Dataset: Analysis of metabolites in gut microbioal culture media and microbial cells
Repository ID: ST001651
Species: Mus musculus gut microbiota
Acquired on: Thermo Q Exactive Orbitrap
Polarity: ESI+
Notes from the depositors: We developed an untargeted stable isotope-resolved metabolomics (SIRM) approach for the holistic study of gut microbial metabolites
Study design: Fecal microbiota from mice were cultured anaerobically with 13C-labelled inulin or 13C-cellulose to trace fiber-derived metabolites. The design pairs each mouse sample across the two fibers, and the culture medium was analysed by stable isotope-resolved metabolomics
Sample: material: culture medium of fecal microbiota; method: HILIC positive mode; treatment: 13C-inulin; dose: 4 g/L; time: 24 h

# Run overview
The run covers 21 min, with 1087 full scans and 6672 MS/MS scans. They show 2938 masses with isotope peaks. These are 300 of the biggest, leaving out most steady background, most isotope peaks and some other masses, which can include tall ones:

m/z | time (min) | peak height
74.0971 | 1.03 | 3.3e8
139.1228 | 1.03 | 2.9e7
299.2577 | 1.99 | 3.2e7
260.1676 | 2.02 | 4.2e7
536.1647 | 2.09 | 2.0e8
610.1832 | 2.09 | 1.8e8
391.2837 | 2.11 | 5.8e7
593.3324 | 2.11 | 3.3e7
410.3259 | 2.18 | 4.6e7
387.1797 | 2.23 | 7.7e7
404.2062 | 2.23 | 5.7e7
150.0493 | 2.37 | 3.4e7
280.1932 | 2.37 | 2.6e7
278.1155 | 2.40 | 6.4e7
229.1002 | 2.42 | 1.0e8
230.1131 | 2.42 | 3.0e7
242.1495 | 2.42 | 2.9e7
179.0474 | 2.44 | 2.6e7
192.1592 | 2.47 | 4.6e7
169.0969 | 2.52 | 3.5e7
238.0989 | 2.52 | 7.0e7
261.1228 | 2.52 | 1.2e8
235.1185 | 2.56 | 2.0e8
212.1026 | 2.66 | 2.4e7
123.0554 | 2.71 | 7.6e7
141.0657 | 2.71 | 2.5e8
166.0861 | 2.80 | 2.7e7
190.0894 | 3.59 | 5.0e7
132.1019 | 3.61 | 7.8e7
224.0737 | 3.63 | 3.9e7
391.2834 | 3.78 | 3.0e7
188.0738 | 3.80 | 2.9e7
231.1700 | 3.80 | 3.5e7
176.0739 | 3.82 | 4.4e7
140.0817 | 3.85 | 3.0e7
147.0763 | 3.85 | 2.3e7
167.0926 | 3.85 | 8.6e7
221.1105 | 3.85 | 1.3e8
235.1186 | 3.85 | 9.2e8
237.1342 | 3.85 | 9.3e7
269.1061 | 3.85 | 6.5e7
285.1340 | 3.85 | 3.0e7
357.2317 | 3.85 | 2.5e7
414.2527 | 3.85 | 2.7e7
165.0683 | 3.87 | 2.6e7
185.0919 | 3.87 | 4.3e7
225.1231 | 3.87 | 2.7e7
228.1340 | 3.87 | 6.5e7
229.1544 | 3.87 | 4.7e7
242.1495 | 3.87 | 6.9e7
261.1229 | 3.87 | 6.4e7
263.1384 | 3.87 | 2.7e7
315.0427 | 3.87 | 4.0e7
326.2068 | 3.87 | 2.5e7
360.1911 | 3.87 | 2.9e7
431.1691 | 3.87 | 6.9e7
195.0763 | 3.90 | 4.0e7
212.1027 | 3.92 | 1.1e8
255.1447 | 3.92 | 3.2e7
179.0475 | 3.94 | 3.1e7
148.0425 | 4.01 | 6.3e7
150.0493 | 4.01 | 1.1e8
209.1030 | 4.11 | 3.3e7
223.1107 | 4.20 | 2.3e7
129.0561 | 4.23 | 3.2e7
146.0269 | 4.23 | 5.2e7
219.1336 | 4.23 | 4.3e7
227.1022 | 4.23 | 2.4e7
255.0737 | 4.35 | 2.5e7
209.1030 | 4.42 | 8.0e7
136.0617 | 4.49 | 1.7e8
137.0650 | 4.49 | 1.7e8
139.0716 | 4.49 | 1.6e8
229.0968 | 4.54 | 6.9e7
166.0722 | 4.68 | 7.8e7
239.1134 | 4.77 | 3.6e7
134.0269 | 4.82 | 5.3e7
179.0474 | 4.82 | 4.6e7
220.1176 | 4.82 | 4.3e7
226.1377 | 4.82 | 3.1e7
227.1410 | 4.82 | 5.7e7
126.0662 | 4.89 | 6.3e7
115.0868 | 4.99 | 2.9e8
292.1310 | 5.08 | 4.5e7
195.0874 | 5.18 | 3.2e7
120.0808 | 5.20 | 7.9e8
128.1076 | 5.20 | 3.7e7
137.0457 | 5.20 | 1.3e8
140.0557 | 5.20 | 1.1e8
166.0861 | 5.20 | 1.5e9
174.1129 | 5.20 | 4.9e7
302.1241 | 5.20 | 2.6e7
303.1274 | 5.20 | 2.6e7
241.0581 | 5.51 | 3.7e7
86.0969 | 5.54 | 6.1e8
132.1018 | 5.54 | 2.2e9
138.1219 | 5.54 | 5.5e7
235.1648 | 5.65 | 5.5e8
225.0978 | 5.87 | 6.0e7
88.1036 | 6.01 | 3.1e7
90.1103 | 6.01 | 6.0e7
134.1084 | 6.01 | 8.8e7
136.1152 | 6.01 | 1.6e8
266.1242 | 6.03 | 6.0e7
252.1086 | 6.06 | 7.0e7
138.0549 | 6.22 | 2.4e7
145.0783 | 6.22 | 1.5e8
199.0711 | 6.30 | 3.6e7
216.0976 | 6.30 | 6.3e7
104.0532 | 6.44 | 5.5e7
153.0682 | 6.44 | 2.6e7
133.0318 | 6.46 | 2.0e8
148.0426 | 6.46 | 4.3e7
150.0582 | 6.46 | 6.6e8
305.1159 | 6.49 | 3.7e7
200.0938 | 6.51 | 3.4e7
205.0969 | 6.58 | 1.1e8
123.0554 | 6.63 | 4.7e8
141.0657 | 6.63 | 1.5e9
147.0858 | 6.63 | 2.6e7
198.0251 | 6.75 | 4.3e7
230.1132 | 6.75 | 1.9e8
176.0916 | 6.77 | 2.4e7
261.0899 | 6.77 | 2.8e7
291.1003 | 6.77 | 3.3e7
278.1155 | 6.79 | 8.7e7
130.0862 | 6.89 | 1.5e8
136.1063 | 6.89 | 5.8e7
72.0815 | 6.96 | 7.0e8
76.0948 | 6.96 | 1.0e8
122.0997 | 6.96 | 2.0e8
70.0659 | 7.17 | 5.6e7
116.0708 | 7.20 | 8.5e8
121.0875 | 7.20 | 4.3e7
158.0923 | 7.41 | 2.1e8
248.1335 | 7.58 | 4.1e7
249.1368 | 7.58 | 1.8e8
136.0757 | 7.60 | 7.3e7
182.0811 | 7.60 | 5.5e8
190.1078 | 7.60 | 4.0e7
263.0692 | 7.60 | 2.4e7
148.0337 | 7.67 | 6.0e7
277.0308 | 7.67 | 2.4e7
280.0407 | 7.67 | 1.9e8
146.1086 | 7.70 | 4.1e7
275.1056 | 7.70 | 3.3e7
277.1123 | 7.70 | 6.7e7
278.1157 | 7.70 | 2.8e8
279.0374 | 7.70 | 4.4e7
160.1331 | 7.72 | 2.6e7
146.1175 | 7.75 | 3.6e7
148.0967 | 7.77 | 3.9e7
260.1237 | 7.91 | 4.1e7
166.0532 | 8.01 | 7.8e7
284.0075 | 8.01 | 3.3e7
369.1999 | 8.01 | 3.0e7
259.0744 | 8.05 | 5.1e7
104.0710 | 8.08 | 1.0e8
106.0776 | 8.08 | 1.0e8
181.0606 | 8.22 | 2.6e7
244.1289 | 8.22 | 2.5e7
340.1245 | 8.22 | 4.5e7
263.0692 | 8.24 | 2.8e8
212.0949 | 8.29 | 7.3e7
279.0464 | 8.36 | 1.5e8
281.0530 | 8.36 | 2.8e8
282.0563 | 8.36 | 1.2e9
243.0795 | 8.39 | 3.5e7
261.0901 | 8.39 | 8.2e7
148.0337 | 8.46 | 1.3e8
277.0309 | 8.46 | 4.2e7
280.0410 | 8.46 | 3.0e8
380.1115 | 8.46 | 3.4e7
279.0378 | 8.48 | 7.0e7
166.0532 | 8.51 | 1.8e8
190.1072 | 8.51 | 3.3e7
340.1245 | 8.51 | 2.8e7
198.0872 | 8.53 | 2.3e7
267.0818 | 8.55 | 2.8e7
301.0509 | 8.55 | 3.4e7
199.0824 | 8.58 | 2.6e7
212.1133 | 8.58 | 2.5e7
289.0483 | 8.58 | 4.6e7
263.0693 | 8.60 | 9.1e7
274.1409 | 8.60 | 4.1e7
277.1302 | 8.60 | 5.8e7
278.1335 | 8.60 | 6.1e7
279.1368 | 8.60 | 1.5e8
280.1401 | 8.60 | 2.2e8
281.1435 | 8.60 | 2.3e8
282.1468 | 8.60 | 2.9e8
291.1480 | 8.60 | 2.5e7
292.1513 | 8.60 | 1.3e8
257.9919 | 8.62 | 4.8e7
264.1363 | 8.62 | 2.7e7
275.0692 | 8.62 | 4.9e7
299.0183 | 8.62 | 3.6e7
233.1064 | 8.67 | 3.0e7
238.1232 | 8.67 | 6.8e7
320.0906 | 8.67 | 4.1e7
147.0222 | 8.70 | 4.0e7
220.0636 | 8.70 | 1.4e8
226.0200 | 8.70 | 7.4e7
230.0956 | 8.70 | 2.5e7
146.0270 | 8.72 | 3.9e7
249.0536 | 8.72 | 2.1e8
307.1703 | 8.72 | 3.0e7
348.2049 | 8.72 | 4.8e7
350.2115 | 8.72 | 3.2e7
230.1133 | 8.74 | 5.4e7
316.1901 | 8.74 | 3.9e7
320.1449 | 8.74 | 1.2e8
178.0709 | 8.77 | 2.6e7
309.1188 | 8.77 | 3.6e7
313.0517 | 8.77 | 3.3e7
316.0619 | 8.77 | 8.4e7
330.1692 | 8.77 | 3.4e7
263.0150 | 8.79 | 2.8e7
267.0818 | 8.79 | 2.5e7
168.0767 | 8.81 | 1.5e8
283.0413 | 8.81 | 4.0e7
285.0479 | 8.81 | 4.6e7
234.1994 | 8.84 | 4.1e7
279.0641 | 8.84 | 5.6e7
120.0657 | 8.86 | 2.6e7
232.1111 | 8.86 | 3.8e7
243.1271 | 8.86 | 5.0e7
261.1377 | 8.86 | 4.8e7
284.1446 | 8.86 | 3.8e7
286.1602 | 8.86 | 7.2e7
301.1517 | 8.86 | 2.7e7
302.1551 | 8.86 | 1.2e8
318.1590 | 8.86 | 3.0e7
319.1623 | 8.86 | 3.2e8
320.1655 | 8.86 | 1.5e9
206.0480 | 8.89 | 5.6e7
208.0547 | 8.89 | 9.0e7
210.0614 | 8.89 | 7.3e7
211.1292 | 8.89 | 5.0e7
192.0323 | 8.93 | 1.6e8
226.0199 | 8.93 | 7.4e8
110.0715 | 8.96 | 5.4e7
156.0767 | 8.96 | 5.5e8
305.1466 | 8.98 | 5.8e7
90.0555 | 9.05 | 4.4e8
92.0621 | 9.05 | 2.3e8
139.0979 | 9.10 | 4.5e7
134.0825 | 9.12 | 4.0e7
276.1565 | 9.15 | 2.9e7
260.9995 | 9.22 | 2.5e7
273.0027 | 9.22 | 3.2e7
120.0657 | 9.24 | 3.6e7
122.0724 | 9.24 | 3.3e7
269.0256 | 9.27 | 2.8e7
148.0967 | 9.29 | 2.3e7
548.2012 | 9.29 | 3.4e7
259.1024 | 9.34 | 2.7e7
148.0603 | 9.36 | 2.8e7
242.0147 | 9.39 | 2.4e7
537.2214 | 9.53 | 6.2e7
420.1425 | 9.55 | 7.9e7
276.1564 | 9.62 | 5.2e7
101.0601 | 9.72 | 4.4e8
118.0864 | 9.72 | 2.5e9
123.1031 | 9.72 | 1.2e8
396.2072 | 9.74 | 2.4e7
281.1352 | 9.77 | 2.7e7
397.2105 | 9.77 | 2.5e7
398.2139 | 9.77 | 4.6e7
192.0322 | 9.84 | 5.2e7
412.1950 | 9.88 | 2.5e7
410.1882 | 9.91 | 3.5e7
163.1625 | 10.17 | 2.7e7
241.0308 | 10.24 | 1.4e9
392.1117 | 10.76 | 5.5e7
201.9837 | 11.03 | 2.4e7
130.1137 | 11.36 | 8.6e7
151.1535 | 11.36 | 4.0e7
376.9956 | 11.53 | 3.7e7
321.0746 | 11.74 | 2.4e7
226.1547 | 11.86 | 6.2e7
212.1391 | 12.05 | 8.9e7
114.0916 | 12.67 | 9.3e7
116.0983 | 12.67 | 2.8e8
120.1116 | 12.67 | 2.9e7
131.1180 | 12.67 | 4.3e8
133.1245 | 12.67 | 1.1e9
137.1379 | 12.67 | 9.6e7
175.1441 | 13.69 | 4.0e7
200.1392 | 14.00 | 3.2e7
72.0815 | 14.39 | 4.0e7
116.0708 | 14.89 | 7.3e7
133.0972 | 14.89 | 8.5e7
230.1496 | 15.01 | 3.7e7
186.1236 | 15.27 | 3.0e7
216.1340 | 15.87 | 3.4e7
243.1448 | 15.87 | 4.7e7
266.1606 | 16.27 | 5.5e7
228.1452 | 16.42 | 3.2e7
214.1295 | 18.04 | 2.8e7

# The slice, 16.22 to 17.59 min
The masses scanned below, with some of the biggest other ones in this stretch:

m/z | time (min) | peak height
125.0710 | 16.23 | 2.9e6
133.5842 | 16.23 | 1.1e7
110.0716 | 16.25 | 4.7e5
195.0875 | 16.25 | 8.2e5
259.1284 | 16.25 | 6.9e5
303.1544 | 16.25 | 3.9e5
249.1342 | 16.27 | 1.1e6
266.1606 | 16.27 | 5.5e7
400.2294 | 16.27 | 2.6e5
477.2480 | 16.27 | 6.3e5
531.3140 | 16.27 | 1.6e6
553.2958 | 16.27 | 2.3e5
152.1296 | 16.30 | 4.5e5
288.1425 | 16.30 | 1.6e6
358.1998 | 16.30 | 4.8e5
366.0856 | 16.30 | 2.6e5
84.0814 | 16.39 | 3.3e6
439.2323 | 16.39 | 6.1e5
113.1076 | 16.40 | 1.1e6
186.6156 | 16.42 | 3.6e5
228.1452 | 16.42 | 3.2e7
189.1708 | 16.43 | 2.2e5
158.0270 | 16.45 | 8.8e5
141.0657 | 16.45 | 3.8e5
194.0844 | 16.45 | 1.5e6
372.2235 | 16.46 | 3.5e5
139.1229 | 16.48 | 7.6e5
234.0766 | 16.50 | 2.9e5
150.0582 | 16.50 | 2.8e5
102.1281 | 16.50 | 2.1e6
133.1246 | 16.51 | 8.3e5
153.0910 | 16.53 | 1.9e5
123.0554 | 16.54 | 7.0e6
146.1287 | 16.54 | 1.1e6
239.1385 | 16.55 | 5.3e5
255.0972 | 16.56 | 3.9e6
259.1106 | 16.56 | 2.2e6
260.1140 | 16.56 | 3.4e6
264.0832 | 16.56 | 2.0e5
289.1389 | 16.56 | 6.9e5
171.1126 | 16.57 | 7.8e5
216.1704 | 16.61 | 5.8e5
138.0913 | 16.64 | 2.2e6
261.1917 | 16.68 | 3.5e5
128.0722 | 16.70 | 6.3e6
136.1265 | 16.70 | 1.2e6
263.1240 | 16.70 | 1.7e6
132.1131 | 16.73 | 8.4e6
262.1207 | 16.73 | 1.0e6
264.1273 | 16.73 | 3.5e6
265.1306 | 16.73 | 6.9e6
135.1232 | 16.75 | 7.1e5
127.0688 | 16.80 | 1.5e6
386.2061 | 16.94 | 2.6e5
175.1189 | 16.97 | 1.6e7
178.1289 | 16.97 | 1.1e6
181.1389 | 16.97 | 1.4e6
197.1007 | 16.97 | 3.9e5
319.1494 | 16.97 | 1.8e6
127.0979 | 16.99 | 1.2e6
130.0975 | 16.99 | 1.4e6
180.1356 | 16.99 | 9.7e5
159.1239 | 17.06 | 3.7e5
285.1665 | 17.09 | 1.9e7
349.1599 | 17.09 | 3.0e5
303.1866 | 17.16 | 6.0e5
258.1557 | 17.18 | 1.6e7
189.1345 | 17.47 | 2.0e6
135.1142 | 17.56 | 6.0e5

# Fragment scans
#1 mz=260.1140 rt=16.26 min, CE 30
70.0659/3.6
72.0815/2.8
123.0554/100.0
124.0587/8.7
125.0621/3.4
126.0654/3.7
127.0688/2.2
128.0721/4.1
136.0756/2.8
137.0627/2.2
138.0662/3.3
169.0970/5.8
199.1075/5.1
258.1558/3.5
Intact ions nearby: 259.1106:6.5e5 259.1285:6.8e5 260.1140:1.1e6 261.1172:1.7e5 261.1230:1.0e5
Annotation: Ion C12H14N5O2+, likely [M+H]+ of C12H13N5O2; structure open. (p = 0.78).
Peak assignments: 123.0554 = C6H7N2O+

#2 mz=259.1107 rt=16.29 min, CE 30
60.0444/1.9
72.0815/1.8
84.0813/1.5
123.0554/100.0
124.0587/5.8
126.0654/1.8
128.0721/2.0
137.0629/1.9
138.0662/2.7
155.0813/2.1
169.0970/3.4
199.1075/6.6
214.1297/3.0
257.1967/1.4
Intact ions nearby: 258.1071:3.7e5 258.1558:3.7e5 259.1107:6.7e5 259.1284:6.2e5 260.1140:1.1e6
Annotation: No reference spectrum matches. No formula scored well. The spectrum may be mixed.

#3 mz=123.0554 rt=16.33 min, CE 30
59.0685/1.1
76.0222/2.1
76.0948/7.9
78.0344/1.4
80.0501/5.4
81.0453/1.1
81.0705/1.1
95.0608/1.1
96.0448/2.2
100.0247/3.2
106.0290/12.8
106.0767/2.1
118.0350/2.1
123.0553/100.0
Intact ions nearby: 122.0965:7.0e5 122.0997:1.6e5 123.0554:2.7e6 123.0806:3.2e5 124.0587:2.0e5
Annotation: Likely Nicotinamide, NC(=O)c1cccnc1 (C6H6N2O, [M+H]+). (p = 0.70).
Chance of each structure for C6H6N2O [M+H]+: Nicotinamide, NC(=O)c1cccnc1 (0.70); 4H-pyridine-4-carboxamide, NC(=O)C1C=C=NC=C1 (0.09); 2-amino-4-iminocyclohexa-2,5-dien-1-one, N=C1C=CC(=O)C(N)=C1 (0.06); 3-amino-4-iminocyclohexa-2,5-dien-1-one, N=C1C=CC(=O)C=C1N (0.04); not listed (0.11)
Peak assignments: 78.0344 = C5H4N+; 80.0501 = C5H6N+; 81.0453 = C4H5N2+; 95.0608 = C5H7N2+; 96.0448 = C5H6NO+; 106.0290 = C6H4NO+; 123.0553 = precursor

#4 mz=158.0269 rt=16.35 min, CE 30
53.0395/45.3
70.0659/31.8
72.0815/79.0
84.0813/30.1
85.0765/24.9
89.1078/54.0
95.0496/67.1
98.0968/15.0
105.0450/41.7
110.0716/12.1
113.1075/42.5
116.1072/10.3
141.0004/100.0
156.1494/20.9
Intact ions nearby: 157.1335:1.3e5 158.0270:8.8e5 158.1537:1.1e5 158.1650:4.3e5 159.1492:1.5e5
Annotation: [M+H]+ of C6H7NO2S; best candidate, uncertain: Benzenesulfonamide, NS(=O)(=O)c1ccccc1. Some main peaks are unassigned, so the spectrum may be mixed.

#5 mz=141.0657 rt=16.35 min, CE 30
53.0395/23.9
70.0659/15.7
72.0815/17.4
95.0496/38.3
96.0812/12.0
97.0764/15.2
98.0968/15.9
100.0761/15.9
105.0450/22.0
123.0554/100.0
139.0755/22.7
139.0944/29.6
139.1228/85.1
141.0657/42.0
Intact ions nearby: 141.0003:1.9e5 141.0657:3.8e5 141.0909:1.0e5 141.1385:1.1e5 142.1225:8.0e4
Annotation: Ion C6H9N2O2+, likely [M+H]+ of C6H8N2O2; structure open. The spectrum may be mixed.

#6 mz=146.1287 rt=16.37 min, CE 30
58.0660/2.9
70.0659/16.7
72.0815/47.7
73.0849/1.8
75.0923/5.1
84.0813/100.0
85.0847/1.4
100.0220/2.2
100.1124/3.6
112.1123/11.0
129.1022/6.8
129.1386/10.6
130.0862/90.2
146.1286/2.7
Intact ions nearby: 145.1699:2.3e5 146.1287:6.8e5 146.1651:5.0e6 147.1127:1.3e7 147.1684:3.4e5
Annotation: Composition C6H16N3O+; not identified further. (p = 0.99).
Chance of each structure for C6H15N3O [M+H]+: 2-amino-N-(4-aminobutyl)acetamide, NCCCCNC(=O)CN (0.34); 2-(4-aminobutylamino)acetamide, NCCCCNCC(N)=O (0.19); not listed (0.47)
Peak assignments: 70.0659 = C4H8N+; 72.0815 = C4H10N+; 75.0923 = C3H11N2+; 84.0813 = C5H10N+; 129.1022 = C6H13N2O+; 146.1286 = precursor

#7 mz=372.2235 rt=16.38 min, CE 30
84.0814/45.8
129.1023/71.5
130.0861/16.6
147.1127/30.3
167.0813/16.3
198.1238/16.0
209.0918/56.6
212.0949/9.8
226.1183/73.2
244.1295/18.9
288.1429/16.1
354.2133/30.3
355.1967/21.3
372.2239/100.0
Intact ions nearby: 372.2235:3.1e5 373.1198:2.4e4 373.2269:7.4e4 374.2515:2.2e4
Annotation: Composition C16H30N5O5+; not identified further. (p = 0.99).
Peak assignments: 84.0814 = C5H10N+; 129.1023 = C6H13N2O+; 130.0861 = C6H12NO2+; 147.1127 = C6H15N2O2+; 167.0813 = C8H11N2O2+; 198.1238 = C9H16N3O2+; 209.0918 = C10H13N2O3+; 212.0949 = C13H12N2O+•; 226.1183 = C10H16N3O3+; 244.1295 = C10H18N3O4+; 288.1429 = C11H20N4O5+•; 354.2133 = C16H28N5O4+; 355.1967 = C16H27N4O5+; 372.2239 = precursor

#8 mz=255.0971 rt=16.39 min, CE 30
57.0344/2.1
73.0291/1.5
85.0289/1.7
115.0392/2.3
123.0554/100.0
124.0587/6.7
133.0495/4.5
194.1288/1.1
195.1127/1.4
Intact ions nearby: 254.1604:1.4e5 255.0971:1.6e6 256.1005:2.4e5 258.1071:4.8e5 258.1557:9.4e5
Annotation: C11H15N2O5, seen as [M]+. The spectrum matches Nicotinamide riboside, NC(=O)c1ccc[n+](C2OC(CO)C(O)C2O)c1 (MSI level 2).
Peak assignments: 57.0344 = C3H5O+; 73.0291 = C3H5O2+; 85.0289 = C4H5O2+; 115.0392 = C5H7O3+; 123.0554 = C6H7N2O+; 133.0495 = C5H9O4+ (*C1OC(CO)C(O)C1O)

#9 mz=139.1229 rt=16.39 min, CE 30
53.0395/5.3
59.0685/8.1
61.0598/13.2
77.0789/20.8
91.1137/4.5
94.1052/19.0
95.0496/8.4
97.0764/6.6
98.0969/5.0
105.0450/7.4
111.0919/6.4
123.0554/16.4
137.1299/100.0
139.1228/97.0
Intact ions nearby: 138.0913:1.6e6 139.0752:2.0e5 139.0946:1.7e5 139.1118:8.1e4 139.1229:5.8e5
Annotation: Tentative composition C8H15N2+. A better scan would help confirm this.

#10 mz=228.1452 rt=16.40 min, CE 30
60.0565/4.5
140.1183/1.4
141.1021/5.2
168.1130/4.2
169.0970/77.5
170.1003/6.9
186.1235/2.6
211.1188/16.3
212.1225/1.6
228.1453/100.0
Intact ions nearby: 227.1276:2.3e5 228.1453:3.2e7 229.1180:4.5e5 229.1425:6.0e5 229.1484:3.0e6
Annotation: Composition C9H18N5O2+; not identified further. (p = 1.00).
Peak assignments: 141.1021 = C7H13N2O+; 168.1130 = C8H14N3O+; 169.0970 = C8H13N2O2+; 211.1188 = C9H15N4O2+; 228.1453 = precursor

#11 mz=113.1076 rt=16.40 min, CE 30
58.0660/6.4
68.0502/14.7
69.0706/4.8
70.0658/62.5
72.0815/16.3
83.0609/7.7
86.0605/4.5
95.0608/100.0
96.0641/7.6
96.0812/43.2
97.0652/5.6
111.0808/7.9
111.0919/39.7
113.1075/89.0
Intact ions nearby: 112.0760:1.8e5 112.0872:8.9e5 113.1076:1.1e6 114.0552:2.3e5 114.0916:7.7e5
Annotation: Ion C6H13N2+, likely [M+H]+ of C6H12N2; structure open.

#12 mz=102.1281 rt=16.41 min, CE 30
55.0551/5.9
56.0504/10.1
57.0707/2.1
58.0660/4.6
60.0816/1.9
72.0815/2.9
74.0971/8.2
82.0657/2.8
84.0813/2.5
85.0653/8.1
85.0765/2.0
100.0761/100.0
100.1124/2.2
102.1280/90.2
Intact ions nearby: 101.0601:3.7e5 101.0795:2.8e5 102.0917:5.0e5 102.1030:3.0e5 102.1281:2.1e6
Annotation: Tentative composition C6H16N+.

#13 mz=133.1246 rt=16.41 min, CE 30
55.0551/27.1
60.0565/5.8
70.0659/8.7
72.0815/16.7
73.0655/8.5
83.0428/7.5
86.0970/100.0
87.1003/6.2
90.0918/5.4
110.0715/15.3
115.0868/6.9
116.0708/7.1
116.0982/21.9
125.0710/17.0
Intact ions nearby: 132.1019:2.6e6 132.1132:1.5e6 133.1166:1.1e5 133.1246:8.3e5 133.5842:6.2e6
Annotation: Tentative composition C6H15N2O+. What was isolated is the M+2 isotope of that ion. (p = 0.82) The spectrum may be mixed.

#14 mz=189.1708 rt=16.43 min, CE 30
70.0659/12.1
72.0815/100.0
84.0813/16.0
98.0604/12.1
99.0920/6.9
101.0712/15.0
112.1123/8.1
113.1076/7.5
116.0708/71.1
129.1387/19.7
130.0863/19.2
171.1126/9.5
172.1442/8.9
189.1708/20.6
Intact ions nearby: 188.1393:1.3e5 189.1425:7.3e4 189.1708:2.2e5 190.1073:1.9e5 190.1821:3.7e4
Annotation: Tentatively 3-(4-aminobutylamino)propylurea, NCCCCNCCCNC(N)=O or a related isomer (C8H20N4O, [M+H]+). (p = 0.51).
Chance of each structure for C8H20N4O [M+H]+: 3-(4-aminobutylamino)propylurea, NCCCCNCCCNC(N)=O (0.10); 4-(3-aminopropylamino)butylurea, NCCCNCCCCNC(N)=O (in silico) (0.03); not listed (0.87)
Peak assignments: 70.0659 = C4H8N+; 72.0815 = C4H10N+; 84.0813 = C5H10N+; 98.0604 = C5H8NO+; 99.0920 = C5H11N2+; 101.0712 = C4H9N2O+; 112.1123 = C7H14N+; 113.1076 = C6H13N2+; 129.1387 = C7H17N2+; 172.1442 = C8H18N3O+; 189.1708 = precursor

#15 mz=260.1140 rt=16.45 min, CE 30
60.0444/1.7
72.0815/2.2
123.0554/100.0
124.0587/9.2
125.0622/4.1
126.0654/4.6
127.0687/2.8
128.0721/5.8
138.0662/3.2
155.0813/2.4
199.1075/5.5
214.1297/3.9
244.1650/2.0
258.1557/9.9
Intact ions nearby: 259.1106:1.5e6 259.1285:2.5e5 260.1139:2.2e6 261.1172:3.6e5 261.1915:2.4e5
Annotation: Ion C12H14N5O2+, likely [M+H]+ of C12H13N5O2; structure open. A better scan would help confirm this. (p = 0.75).
Peak assignments: 123.0554 = C6H7N2O+

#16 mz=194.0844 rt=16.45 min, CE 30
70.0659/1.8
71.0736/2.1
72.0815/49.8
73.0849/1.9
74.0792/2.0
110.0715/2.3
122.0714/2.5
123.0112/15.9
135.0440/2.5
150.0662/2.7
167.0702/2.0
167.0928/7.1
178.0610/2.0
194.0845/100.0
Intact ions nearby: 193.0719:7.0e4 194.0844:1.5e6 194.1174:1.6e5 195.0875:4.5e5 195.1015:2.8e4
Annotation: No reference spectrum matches. No formula scored well. By mass alone: 72.0815 C4H10N+.

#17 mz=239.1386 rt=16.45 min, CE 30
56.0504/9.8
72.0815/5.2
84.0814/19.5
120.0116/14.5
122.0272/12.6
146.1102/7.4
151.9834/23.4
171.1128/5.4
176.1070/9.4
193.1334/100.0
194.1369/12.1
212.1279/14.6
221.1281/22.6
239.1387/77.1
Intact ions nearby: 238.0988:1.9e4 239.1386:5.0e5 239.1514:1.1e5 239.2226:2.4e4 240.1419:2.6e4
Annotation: Composition C12H19N2O3+; not identified further. (p = 0.98).
Peak assignments: 56.0504 = C3H6N+; 72.0815 = C4H10N+; 84.0814 = C5H10N+; 171.1128 = C8H15N2O2+; 176.1070 = C11H14NO+; 193.1334 = C11H17N2O+; 212.1279 = C11H18NO3+; 221.1281 = C12H17N2O2+; 239.1387 = precursor

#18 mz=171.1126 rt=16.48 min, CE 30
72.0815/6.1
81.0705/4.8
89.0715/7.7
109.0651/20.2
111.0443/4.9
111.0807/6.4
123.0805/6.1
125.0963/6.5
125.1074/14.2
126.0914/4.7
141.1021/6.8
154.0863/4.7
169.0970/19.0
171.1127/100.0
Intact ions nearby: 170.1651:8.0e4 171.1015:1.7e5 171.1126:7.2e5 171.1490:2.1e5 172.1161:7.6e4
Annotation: Composition C8H15N2O2+; not identified further. (p = 0.99).
Peak assignments: 72.0815 = C4H10N+; 81.0705 = C6H9+; 89.0715 = C3H9N2O+; 109.0651 = C7H9O+; 111.0443 = C6H7O2+; 111.0807 = C7H11O+; 125.1074 = C7H13N2+; 126.0914 = C7H12NO+; 141.1021 = C7H13N2O+; 154.0863 = C8H12NO2+; 171.1127 = precursor

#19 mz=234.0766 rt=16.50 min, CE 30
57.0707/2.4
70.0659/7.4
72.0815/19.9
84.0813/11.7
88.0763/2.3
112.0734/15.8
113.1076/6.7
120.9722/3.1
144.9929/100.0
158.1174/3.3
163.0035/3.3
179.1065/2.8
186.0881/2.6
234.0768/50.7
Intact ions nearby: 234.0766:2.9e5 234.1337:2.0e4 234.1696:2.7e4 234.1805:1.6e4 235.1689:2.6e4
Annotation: Ion C7H17NNaO4S+, likely [M+Na]+ of C7H17NO4S; structure open. (p = 0.95). Class: Organic sulfonic acids and derivatives.
Chance of each structure for C7H17NO4S [M+Na]+: C[N+](C)(CCO)CCCS(=O)(=O)[O-] (0.40); CCN(CCO)CCCS(=O)(=O)O (in silico) (0.04); not listed (0.56)
Peak assignments: 70.0659 = C4H8N+; 72.0815 = C4H10N+; 84.0813 = C5H10N+; 112.0734 = C4H11NNaO+; 144.9929 = C3H6NaO3S+; 234.0768 = precursor

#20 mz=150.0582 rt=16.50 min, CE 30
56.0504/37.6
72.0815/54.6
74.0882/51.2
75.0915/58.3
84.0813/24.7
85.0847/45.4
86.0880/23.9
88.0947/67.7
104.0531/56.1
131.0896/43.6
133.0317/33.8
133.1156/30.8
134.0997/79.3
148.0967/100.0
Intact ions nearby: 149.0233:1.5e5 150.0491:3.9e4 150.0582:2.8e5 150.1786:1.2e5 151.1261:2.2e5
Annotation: Composition C5H12NO2S+; not identified further. Some main peaks are unassigned, so the spectrum may be mixed.

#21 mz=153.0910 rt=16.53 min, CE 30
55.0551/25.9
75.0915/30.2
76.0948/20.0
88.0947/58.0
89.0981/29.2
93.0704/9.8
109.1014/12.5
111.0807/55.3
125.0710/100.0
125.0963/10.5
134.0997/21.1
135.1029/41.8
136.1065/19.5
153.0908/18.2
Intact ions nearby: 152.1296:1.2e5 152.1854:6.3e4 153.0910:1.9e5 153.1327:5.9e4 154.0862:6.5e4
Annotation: Ion C9H13O2+, likely [M+H]+ of C9H12O2; structure open. Some main peaks are unassigned, so the spectrum may be mixed.

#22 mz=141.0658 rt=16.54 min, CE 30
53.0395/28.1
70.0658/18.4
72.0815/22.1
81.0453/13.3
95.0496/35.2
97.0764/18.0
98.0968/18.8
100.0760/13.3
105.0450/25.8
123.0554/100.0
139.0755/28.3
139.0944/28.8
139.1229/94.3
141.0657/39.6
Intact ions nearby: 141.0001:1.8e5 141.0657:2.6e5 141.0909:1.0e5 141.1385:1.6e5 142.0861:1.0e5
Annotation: Ion C6H9N2O2+, likely [M+H]+ of C6H8N2O2; structure open. The spectrum may be mixed.

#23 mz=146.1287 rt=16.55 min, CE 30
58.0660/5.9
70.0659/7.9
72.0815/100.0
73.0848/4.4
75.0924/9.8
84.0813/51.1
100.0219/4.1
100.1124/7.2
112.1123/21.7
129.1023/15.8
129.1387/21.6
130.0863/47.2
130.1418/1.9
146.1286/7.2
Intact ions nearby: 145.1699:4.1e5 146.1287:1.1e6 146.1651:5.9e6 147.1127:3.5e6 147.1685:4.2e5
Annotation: Composition C6H16N3O+; not identified further. (p = 0.99).
Chance of each structure for C6H15N3O [M+H]+: 2-amino-N-(4-aminobutyl)acetamide, NCCCCNC(=O)CN (0.34); 2-(4-aminobutylamino)acetamide, NCCCCNCC(N)=O (0.19); not listed (0.47)
Peak assignments: 58.0660 = C3H8N+; 70.0659 = C4H8N+; 72.0815 = C4H10N+; 75.0924 = C3H11N2+; 84.0813 = C5H10N+; 129.1023 = C6H13N2O+; 146.1286 = precursor

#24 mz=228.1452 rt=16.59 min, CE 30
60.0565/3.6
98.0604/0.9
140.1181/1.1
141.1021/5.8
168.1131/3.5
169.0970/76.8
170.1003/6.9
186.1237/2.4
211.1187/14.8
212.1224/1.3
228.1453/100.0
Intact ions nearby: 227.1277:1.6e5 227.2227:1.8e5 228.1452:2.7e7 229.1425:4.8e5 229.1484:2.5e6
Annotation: Ion C9H18N5O2+, likely [M+H]+ of C9H17N5O2; structure open. (p = 0.99).
Chance of each structure for C9H17N5O2 [M+H]+: CC1NC(=O)C(CCCNC(=N)N)NC1=O (in silico) (0.15); CCN1C(=O)NC(=O)C1CCCN=C(N)N (0.03); not listed (0.82)
Peak assignments: 141.1021 = C7H13N2O+; 168.1131 = C8H14N3O+; 169.0970 = C8H13N2O2+; 211.1187 = C9H15N4O2+; 228.1453 = precursor

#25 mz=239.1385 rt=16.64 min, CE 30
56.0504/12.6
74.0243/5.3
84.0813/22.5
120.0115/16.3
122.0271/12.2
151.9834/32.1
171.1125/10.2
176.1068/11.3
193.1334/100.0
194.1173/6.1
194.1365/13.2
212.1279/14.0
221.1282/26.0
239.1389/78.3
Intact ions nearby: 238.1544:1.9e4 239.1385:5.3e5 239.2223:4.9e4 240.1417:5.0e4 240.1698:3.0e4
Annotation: Composition C12H19N2O3+; not identified further. (p = 0.98).
Peak assignments: 56.0504 = C3H6N+; 74.0243 = C2H4NO2+; 84.0813 = C5H10N+; 171.1125 = C8H15N2O2+; 176.1068 = C11H14NO+; 193.1334 = C11H17N2O+; 194.1173 = C11H16NO2+; 212.1279 = C11H18NO3+; 221.1282 = C12H17N2O2+; 239.1389 = precursor

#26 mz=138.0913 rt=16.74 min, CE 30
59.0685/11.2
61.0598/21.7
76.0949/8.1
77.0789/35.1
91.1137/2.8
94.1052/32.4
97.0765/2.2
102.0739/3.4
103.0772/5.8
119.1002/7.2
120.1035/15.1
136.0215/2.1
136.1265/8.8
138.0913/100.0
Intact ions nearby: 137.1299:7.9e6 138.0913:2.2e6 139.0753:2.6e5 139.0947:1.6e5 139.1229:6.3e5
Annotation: Tentative composition C8H12NO+.

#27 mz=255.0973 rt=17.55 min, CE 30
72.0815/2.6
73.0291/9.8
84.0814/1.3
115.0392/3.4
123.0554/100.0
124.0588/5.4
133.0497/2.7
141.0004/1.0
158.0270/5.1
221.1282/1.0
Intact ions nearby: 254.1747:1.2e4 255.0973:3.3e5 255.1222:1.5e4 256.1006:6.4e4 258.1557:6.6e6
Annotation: [M]+ of C11H15N2O5: Nicotinamide riboside, NC(=O)c1ccc[n+](C2OC(CO)C(O)C2O)c1. (p = 0.92). Class: Organooxygen compounds.
Chance of each structure for C11H15N2O5 [M]+: Nicotinamide riboside, NC(=O)c1ccc[n+](C2OC(CO)C(O)C2O)c1 (0.92); not listed (0.08)
Peak assignments: 73.0291 = C3H5O2+; 123.0554 = C6H7N2O+

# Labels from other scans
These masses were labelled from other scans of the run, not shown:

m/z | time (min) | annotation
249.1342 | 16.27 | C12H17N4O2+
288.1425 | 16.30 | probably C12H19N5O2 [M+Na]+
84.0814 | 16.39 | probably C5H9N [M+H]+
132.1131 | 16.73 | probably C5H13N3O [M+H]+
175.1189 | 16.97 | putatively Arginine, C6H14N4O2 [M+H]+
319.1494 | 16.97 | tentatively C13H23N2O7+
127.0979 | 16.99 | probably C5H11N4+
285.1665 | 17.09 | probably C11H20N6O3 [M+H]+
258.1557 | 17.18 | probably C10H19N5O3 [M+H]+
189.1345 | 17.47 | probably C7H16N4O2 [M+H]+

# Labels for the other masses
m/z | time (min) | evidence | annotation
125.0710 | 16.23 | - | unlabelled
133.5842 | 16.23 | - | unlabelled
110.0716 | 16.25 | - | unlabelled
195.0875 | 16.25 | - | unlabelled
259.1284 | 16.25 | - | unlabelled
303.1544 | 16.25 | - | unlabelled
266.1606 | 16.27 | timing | probably [M+H]+ of the molecule that gives 288.1425 (C12H19N5O2)
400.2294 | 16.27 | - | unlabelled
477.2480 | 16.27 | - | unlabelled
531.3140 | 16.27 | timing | probably [2M+H]+ of the molecule that gives 288.1425 (C12H19N5O2)
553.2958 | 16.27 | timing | probably [2M+Na]+ of the molecule that gives 288.1425 (C12H19N5O2)
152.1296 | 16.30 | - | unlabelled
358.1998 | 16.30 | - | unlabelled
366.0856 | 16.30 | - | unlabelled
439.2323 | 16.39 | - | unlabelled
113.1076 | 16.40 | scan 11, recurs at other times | probably C6H12N2 [M+H]+ (perhaps background, or a peak's tail)
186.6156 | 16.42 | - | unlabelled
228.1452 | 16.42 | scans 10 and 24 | probably C9H17N5O2 [M+H]+
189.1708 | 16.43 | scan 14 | tentatively 3-(4-aminobutylamino)propylurea or an isomer, C8H20N4O [M+H]+
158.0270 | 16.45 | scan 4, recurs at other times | tentatively Benzenesulfonamide, C6H7NO2S [M+H]+ (the spectrum may be mixed) (perhaps background, or a peak's tail)
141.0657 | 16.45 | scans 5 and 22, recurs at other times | probably C6H8N2O2 [M+H]+ (the spectrum may be mixed) (perhaps background, or a peak's tail)
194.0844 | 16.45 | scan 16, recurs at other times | unlabelled (perhaps background, or a peak's tail)
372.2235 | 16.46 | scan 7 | C16H30N5O5+
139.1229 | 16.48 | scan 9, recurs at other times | tentatively C8H15N2+ (perhaps background, or a peak's tail)
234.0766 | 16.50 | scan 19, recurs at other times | probably C7H17NO4S [M+Na]+ (perhaps background, or a peak's tail)
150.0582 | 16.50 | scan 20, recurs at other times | probably C5H12NO2S+ (the spectrum may be mixed) (perhaps background, or a peak's tail)
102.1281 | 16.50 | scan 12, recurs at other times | tentatively C6H16N+ (perhaps background, or a peak's tail)
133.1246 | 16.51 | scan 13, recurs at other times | perhaps an isotope peak of C6H15N2O+ (perhaps background, or a peak's tail)
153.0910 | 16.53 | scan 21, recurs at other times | probably C9H12O2 [M+H]+ (the spectrum may be mixed) (perhaps background, or a peak's tail)
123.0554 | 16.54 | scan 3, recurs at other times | likely Nicotinamide, C6H6N2O [M+H]+ (perhaps background, or a peak's tail)
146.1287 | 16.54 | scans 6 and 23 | C6H16N3O+
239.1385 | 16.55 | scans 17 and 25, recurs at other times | C12H19N2O3+ (perhaps background, or a peak's tail)
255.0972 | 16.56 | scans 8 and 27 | putatively Nicotinamide riboside, C11H15N2O5 [M]+
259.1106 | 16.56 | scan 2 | unlabelled
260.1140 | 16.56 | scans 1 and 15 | probably C12H13N5O2 [M+H]+
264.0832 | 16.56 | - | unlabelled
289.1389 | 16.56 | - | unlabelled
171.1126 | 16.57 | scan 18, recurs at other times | C8H15N2O2+ (perhaps background, or a peak's tail)
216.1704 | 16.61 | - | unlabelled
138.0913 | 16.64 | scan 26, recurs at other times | tentatively C8H12NO+ (perhaps background, or a peak's tail)
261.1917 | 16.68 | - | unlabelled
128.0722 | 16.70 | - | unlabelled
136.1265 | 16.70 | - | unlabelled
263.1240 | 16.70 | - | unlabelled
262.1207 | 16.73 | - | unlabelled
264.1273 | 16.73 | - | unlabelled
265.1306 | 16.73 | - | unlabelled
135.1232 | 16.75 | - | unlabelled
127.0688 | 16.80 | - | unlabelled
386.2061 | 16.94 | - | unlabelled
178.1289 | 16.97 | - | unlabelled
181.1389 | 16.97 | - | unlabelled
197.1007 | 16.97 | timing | probably [M+Na]+ of the molecule that gives 175.1189 (putatively Arginine)
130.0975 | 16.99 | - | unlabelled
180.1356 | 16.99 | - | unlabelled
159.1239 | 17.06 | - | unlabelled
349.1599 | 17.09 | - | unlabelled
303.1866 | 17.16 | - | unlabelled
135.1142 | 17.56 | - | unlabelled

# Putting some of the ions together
- At 16.30 min, 4 masses probably come from one molecule, C12H19N5O2: 288.1425 [M+Na]+, 266.1606 [M+H]+, 531.3140 [2M+H]+ and 553.2958 [2M+Na]+.
- At 16.97 min, 2 masses probably come from one molecule, putatively Arginine (C6H14N4O2): 175.1189 [M+H]+ and 197.1007 [M+Na]+.